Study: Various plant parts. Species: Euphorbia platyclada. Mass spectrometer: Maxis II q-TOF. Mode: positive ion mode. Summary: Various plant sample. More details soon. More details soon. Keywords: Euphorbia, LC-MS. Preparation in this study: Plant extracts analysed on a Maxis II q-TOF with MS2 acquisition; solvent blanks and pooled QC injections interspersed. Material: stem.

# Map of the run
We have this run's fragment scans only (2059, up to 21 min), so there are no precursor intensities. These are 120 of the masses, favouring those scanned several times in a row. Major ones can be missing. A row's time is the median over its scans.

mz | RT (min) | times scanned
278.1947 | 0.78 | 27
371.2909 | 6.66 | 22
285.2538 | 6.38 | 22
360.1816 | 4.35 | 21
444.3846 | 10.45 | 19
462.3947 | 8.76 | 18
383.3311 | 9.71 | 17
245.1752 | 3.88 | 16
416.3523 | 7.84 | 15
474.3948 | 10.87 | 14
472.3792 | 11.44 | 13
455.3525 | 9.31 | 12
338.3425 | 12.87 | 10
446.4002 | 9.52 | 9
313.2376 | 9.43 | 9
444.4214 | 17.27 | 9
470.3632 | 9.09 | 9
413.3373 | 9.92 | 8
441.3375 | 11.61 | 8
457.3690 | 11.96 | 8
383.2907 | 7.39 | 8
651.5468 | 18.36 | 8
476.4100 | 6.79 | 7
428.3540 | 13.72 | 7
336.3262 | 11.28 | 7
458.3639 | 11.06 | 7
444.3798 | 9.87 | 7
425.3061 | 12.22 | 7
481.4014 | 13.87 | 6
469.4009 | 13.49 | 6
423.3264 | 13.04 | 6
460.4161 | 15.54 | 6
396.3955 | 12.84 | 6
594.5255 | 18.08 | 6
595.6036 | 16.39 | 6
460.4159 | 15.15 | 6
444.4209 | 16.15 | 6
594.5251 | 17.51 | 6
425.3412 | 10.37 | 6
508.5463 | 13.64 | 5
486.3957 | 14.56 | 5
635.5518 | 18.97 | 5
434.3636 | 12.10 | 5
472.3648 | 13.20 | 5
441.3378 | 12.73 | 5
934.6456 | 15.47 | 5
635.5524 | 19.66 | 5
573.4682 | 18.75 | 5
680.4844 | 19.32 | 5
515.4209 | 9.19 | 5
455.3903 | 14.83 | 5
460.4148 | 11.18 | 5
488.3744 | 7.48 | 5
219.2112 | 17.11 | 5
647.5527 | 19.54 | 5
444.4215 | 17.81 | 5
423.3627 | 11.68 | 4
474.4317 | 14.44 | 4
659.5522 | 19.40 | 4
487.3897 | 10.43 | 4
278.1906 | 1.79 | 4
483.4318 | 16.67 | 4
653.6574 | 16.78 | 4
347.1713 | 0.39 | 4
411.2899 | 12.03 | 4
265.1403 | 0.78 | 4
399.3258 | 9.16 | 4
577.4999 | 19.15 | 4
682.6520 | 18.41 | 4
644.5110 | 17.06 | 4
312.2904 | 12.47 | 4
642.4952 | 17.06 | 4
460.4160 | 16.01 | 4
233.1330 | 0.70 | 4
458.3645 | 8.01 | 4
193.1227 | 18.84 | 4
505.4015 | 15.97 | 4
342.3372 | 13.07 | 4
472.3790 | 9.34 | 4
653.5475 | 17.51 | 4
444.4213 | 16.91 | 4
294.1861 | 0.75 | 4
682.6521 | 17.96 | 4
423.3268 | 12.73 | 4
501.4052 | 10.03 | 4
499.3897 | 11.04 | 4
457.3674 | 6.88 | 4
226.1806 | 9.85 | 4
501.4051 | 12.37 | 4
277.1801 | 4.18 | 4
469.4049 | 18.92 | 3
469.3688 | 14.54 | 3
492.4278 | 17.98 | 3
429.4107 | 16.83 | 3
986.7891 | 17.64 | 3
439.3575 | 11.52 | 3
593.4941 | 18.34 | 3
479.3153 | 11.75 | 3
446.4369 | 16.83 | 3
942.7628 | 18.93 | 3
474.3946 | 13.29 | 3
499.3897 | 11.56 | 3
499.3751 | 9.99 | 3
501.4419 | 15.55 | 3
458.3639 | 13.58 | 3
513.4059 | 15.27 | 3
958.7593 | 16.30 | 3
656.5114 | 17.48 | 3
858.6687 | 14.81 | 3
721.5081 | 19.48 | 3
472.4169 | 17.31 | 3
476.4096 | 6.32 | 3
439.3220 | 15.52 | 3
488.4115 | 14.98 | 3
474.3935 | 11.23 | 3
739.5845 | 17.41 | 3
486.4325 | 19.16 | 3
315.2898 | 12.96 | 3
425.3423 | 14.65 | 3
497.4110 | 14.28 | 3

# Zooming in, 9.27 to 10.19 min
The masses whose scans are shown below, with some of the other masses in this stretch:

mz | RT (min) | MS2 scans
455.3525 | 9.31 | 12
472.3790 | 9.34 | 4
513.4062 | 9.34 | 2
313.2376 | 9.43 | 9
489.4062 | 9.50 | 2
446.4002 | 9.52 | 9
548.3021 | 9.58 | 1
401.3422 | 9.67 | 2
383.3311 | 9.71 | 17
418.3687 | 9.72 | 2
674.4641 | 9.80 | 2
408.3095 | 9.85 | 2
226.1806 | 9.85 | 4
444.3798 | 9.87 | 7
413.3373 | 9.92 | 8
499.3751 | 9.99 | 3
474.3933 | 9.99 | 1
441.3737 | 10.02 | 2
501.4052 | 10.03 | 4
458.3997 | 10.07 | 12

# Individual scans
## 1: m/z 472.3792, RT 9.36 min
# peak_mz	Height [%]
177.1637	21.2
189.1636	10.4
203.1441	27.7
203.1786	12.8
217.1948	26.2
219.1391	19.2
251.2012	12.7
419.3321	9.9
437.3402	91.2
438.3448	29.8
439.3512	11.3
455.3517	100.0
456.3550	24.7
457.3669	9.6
Assigned product ions: 455.3517 C30H47O3+, 437.3402 C30H45O2+, 203.1441 C14H19O+. C30H50NO3+; most likely C30H46O3 as [M+NH4]+. No structure assigned.

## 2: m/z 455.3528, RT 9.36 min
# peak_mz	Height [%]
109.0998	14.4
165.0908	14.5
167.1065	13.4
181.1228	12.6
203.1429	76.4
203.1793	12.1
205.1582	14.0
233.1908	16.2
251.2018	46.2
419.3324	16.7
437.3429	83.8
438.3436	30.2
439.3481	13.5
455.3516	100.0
Comes out with scan 1, and the two masses fit one molecule, C30H46O3, as [M+NH4]+ there and [M+H]+ here. So this ion is probably C30H47O3+.

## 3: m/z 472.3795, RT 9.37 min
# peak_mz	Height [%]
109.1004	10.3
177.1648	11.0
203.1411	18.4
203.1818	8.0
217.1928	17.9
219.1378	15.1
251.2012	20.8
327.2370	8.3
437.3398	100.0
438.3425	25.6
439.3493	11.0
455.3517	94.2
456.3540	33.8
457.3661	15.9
Assigned ions: 455.3517 C30H47O3+, 437.3398 C30H45O2+, 251.2012 C16H27O2+, 219.1378 C14H19O2+, 217.1928 C16H25+, 203.1411 C14H19O+. C30H50NO3+; most likely C30H46O3 as [M+NH4]+. No structure assigned.

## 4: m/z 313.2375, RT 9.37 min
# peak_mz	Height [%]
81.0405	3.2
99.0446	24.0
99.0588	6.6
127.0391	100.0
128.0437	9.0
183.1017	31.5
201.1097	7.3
Assigned ions: 201.1097 C10H17O4+, 183.1017 C10H15O3+, 127.0391 C6H7O3+, 99.0446 C5H7O2+. C18H33O4+; most likely C18H32O4 as [M+H]+. No structure assigned.

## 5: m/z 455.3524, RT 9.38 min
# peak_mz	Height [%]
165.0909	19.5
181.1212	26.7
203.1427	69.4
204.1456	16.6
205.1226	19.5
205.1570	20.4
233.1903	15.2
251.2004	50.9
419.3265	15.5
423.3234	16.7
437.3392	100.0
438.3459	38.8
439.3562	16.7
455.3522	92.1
Comes out with scan 1, and together they fit one molecule, C30H46O3, as [M+NH4]+ there and [M+H]+ here. That would make the ion C30H47O3+.

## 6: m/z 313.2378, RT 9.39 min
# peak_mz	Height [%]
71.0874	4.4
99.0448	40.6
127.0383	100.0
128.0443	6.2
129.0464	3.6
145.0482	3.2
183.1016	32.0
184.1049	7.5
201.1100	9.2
Assigned product ions: 127.0383 C6H7O3+, 99.0448 C5H7O2+. C18H33O4+; most likely C18H32O4 as [M+H]+. No structure assigned. Class: Fatty Acyls.

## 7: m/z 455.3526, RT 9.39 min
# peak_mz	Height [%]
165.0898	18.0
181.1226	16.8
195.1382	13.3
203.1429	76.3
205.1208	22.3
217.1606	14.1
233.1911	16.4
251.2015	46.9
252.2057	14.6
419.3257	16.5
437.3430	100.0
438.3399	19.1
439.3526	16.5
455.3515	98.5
Elutes with scan 1, and together they fit one molecule, C30H46O3, as [M+NH4]+ there and [M+H]+ here. That would make the ion C30H47O3+.

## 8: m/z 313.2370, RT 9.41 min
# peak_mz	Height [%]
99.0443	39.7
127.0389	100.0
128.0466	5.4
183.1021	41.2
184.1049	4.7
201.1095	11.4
Assigned product ions: 201.1095 C10H17O4+, 183.1021 C10H15O3+, 127.0389 C6H7O3+, 99.0443 C5H7O2+. C18H33O4+; most likely C18H32O4 as [M+H]+. No structure assigned. Class: Fatty Acyls.

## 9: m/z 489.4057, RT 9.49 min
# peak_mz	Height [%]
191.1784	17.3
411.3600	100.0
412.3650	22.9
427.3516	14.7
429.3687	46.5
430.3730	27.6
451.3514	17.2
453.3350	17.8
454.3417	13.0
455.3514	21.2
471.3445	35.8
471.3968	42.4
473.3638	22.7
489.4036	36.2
Losses from the precursor: H2O to 471.3968, C6H6 to 411.3600. Assigned ions: 471.3968 C30H51N2O2+, 429.3687 C29H49O2+, 427.3516 C29H47O2+. Ion formula probably C30H53N2O3+.

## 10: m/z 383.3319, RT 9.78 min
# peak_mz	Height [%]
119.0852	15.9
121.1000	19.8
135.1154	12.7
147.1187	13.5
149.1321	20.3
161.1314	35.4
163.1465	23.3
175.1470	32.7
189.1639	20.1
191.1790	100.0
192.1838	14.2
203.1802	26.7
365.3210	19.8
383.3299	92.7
Peaks explained: 365.3210 C27H41+, 175.1470 C13H19+, 161.1314 C12H17+, 119.0852 C9H11+. Composition C27H43O+; not identified further.

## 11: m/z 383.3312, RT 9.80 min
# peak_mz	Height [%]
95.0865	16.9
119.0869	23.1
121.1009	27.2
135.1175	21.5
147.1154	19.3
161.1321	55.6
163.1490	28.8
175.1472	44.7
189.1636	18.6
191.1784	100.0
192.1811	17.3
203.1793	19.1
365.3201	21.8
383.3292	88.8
Peaks explained: 365.3201 C27H41+, 175.1472 C13H19+, 161.1321 C12H17+, 147.1154 C11H15+, 119.0869 C9H11+, 95.0865 C7H11+. Composition C27H43O+; not identified further.

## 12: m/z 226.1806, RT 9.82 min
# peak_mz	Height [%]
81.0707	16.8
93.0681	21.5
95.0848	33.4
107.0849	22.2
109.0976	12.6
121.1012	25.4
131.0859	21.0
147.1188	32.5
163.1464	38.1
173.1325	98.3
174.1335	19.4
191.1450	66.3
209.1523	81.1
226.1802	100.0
Peaks explained: 209.1523 C13H21O2+, 191.1450 C13H19O+, 173.1325 C13H17+, 95.0848 C7H11+. Composition C13H24NO2+; not identified further.

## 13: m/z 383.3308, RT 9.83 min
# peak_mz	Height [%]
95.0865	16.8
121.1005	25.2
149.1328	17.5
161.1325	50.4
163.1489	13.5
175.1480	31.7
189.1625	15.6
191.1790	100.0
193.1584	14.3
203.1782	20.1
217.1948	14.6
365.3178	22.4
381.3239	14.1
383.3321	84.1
Composition C27H43O+; not identified further.

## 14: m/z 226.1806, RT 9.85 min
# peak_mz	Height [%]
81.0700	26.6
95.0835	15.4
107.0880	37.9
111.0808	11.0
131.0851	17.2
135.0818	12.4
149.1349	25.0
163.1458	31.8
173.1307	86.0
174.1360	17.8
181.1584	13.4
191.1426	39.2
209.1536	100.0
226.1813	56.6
Fragment formulas: 209.1536 C13H21O2+, 191.1426 C13H19O+, 173.1307 C13H17+, 81.0700 C6H9+. Composition C13H24NO2+; not identified further.

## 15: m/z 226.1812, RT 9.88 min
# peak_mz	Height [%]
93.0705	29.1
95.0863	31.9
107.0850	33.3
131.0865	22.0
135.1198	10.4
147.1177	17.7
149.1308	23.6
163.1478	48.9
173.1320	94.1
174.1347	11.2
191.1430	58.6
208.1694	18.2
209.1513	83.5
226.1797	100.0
Fragment formulas: 209.1513 C13H21O2+, 191.1430 C13H19O+, 173.1320 C13H17+. Composition C13H24NO2+; not identified further.

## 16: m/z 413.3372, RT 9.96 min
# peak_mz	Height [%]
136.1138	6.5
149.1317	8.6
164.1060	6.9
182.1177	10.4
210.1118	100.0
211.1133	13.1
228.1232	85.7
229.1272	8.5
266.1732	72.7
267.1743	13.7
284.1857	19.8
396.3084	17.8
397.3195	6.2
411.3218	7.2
Losses from the precursor: NH3 to 396.3084. Fragments: 284.1857 C15H26NO4+, 228.1232 C11H18NO4+, 210.1118 C11H16NO3+. C23H45N2O4+; most likely C23H41NO4 as [M+NH4]+. No structure assigned.

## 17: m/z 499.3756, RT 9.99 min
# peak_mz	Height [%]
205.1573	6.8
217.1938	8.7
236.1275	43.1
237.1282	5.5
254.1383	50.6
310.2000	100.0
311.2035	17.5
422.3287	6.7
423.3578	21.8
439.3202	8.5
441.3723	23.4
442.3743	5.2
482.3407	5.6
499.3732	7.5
Ion formula probably C32H51O4+. This scan alone may not settle the call. Some main peaks are unassigned, so the spectrum may be mixed.

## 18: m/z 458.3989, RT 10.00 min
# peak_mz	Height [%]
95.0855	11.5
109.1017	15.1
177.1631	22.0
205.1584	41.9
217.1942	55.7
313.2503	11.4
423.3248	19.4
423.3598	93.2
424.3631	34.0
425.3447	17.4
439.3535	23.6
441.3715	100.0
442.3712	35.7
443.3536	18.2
Fragments: 441.3715 C30H49O2+, 423.3598 C30H47O+, 217.1942 C16H25+. Composition C30H52NO2+; not identified further.

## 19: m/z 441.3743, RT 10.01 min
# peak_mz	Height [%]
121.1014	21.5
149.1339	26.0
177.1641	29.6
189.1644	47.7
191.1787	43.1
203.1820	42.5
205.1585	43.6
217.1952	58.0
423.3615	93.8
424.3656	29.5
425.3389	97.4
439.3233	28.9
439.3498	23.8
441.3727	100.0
Composition C30H49O2+; not identified further.

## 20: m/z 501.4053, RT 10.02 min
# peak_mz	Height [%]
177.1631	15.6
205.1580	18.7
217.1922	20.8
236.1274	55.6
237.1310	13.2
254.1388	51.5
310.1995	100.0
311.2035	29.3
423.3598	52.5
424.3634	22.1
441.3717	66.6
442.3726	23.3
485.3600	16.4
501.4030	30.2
Losses from the precursor: C6H6 to 423.3598. Ion formula probably C31H53N2O3+. This ion alone may not settle the call.

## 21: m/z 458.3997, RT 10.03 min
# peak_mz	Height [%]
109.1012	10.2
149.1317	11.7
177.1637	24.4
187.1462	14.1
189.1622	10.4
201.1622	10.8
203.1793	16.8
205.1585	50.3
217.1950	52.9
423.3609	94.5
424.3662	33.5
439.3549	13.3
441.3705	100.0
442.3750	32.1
Assigned ions: 441.3705 C30H49O2+, 423.3609 C30H47O+. Composition C30H52NO2+; not identified further.

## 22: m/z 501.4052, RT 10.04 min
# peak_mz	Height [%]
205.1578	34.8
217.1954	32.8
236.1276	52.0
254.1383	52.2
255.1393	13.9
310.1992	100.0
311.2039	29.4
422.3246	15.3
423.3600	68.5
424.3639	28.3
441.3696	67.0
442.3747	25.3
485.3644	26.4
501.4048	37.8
Losses from the precursor: C6H6 to 423.3600. Ion formula probably C31H53N2O3+. This ion alone may not settle the call.

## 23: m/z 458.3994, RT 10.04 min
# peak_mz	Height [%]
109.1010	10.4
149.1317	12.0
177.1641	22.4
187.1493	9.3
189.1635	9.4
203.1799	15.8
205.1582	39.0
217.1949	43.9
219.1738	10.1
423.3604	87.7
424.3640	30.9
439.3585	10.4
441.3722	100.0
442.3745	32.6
Peaks explained: 441.3722 C30H49O2+, 423.3604 C30H47O+, 217.1949 C16H25+. C30H52NO2+; most likely C30H48O2 as [M+NH4]+. No structure assigned.

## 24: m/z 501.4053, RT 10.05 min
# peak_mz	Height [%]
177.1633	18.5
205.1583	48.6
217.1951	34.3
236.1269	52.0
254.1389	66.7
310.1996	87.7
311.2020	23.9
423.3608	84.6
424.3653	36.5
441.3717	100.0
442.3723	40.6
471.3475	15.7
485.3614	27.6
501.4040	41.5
Losses from the precursor: C6H6 to 423.3608. Ion formula probably C31H53N2O3+. This ion alone may not settle the call.

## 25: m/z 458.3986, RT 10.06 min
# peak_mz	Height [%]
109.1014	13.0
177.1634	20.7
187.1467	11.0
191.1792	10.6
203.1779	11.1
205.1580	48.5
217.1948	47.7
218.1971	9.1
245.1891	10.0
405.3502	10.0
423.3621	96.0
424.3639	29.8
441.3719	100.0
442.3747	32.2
Assigned product ions: 441.3719 C30H49O2+, 423.3621 C30H47O+, 217.1948 C16H25+, 205.1580 C14H21O+. C30H52NO2+; most likely C30H48O2 as [M+NH4]+. No structure assigned.

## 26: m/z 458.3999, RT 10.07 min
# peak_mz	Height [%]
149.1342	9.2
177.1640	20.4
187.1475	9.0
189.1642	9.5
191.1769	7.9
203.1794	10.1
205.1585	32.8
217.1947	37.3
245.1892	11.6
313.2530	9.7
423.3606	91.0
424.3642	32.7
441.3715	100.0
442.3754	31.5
Fragments: 441.3715 C30H49O2+, 423.3606 C30H47O+, 217.1947 C16H25+. C30H52NO2+; most likely C30H48O2 as [M+NH4]+. No structure assigned.

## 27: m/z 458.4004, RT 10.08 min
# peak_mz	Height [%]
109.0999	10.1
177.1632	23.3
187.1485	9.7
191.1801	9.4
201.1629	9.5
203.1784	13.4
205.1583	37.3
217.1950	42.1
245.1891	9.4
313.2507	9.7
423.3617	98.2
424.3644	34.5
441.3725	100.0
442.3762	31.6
Fragments: 441.3725 C30H49O2+, 423.3617 C30H47O+, 217.1950 C16H25+. Composition C30H52NO2+; not identified further.

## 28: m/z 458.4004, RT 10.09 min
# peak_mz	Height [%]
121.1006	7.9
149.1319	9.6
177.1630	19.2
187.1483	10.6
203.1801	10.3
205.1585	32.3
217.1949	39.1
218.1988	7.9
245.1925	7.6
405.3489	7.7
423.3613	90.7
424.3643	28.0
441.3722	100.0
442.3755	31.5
Fragments: 441.3722 C30H49O2+, 423.3613 C30H47O+, 405.3489 C30H45+, 217.1949 C16H25+, 205.1585 C14H21O+, 187.1483 C14H19+. Composition C30H52NO2+; not identified further.

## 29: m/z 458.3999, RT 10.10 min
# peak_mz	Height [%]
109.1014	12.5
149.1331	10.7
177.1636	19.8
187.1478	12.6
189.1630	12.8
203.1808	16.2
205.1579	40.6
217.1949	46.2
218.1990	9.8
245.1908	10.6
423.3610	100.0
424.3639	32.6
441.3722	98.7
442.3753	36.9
Assigned product ions: 441.3722 C30H49O2+, 423.3610 C30H47O+, 217.1949 C16H25+, 205.1579 C14H21O+, 187.1478 C14H19+, 109.1014 C8H13+. C30H52NO2+; most likely C30H48O2 as [M+NH4]+. No structure assigned.

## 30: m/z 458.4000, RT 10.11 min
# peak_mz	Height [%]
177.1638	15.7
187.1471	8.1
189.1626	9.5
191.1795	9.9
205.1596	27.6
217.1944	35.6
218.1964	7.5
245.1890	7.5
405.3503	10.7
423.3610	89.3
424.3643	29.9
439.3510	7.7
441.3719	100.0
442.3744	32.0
Fragments: 441.3719 C30H49O2+, 423.3610 C30H47O+, 217.1944 C16H25+, 205.1596 C14H21O+. Composition C30H52NO2+; not identified further.

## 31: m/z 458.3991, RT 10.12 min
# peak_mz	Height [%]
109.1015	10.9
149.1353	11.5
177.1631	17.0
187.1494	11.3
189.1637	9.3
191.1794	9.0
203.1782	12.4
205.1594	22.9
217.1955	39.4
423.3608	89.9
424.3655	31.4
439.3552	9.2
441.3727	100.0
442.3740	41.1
Assigned ions: 441.3727 C30H49O2+, 423.3608 C30H47O+, 217.1955 C16H25+. C30H52NO2+; most likely C30H48O2 as [M+NH4]+. No structure assigned.

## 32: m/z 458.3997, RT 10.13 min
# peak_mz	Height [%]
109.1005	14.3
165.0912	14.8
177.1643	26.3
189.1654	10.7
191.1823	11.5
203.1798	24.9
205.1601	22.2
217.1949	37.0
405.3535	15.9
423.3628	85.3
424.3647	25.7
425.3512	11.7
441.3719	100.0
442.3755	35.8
Peaks explained: 441.3719 C30H49O2+, 423.3628 C30H47O+. C30H52NO2+; most likely C30H48O2 as [M+NH4]+. No structure assigned.

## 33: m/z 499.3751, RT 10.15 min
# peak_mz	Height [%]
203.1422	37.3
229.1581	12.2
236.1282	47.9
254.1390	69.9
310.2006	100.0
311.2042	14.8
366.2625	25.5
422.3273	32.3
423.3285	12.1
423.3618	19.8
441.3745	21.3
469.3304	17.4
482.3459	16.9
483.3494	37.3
Ion formula probably C32H51O4+. This scan alone may not settle the call. Some main peaks are unassigned, so the spectrum may be mixed.

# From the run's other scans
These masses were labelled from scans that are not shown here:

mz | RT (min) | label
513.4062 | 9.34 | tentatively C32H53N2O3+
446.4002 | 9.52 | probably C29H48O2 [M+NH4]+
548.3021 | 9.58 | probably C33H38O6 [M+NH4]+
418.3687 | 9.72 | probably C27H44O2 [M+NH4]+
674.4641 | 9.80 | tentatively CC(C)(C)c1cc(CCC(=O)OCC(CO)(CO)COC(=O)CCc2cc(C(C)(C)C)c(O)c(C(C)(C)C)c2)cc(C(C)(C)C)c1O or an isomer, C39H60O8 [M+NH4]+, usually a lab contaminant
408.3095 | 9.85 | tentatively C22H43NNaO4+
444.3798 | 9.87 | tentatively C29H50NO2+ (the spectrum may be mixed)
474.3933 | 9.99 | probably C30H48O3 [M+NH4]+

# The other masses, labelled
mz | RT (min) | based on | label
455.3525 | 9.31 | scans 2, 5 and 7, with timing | probably [M+H]+ of the molecule that gives 472.3790 (C30H46O3)
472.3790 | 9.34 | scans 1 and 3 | probably C30H46O3 [M+NH4]+
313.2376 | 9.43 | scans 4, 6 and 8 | probably C18H32O4 [M+H]+
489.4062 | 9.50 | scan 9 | tentatively C30H53N2O3+
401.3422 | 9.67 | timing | probably [M+H]+ of the molecule that gives 418.3687 (C27H44O2)
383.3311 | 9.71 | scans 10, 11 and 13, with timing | probably [M+H-H2O]+ of the molecule that gives 418.3687 (C27H44O2)
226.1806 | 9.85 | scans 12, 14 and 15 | C13H24NO2+
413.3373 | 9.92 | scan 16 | probably C23H41NO4 [M+NH4]+
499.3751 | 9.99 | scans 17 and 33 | tentatively C32H51O4+ (the spectrum may be mixed)
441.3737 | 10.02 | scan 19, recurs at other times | C30H49O2+ (perhaps background, or a peak's tail)
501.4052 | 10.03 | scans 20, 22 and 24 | tentatively C31H53N2O3+
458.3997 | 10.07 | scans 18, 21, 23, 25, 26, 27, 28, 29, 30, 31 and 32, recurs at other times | probably C30H48O2 [M+NH4]+ (perhaps background, or a peak's tail)

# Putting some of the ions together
- At 9.34 min, 2 masses probably come from one molecule, C30H46O3: 472.3790 [M+NH4]+ and 455.3525 [M+H]+.
- At 9.72 min, 3 masses probably come from one molecule, C27H44O2: 418.3687 [M+NH4]+, 401.3422 [M+H]+ and 383.3311 [M+H-H2O]+.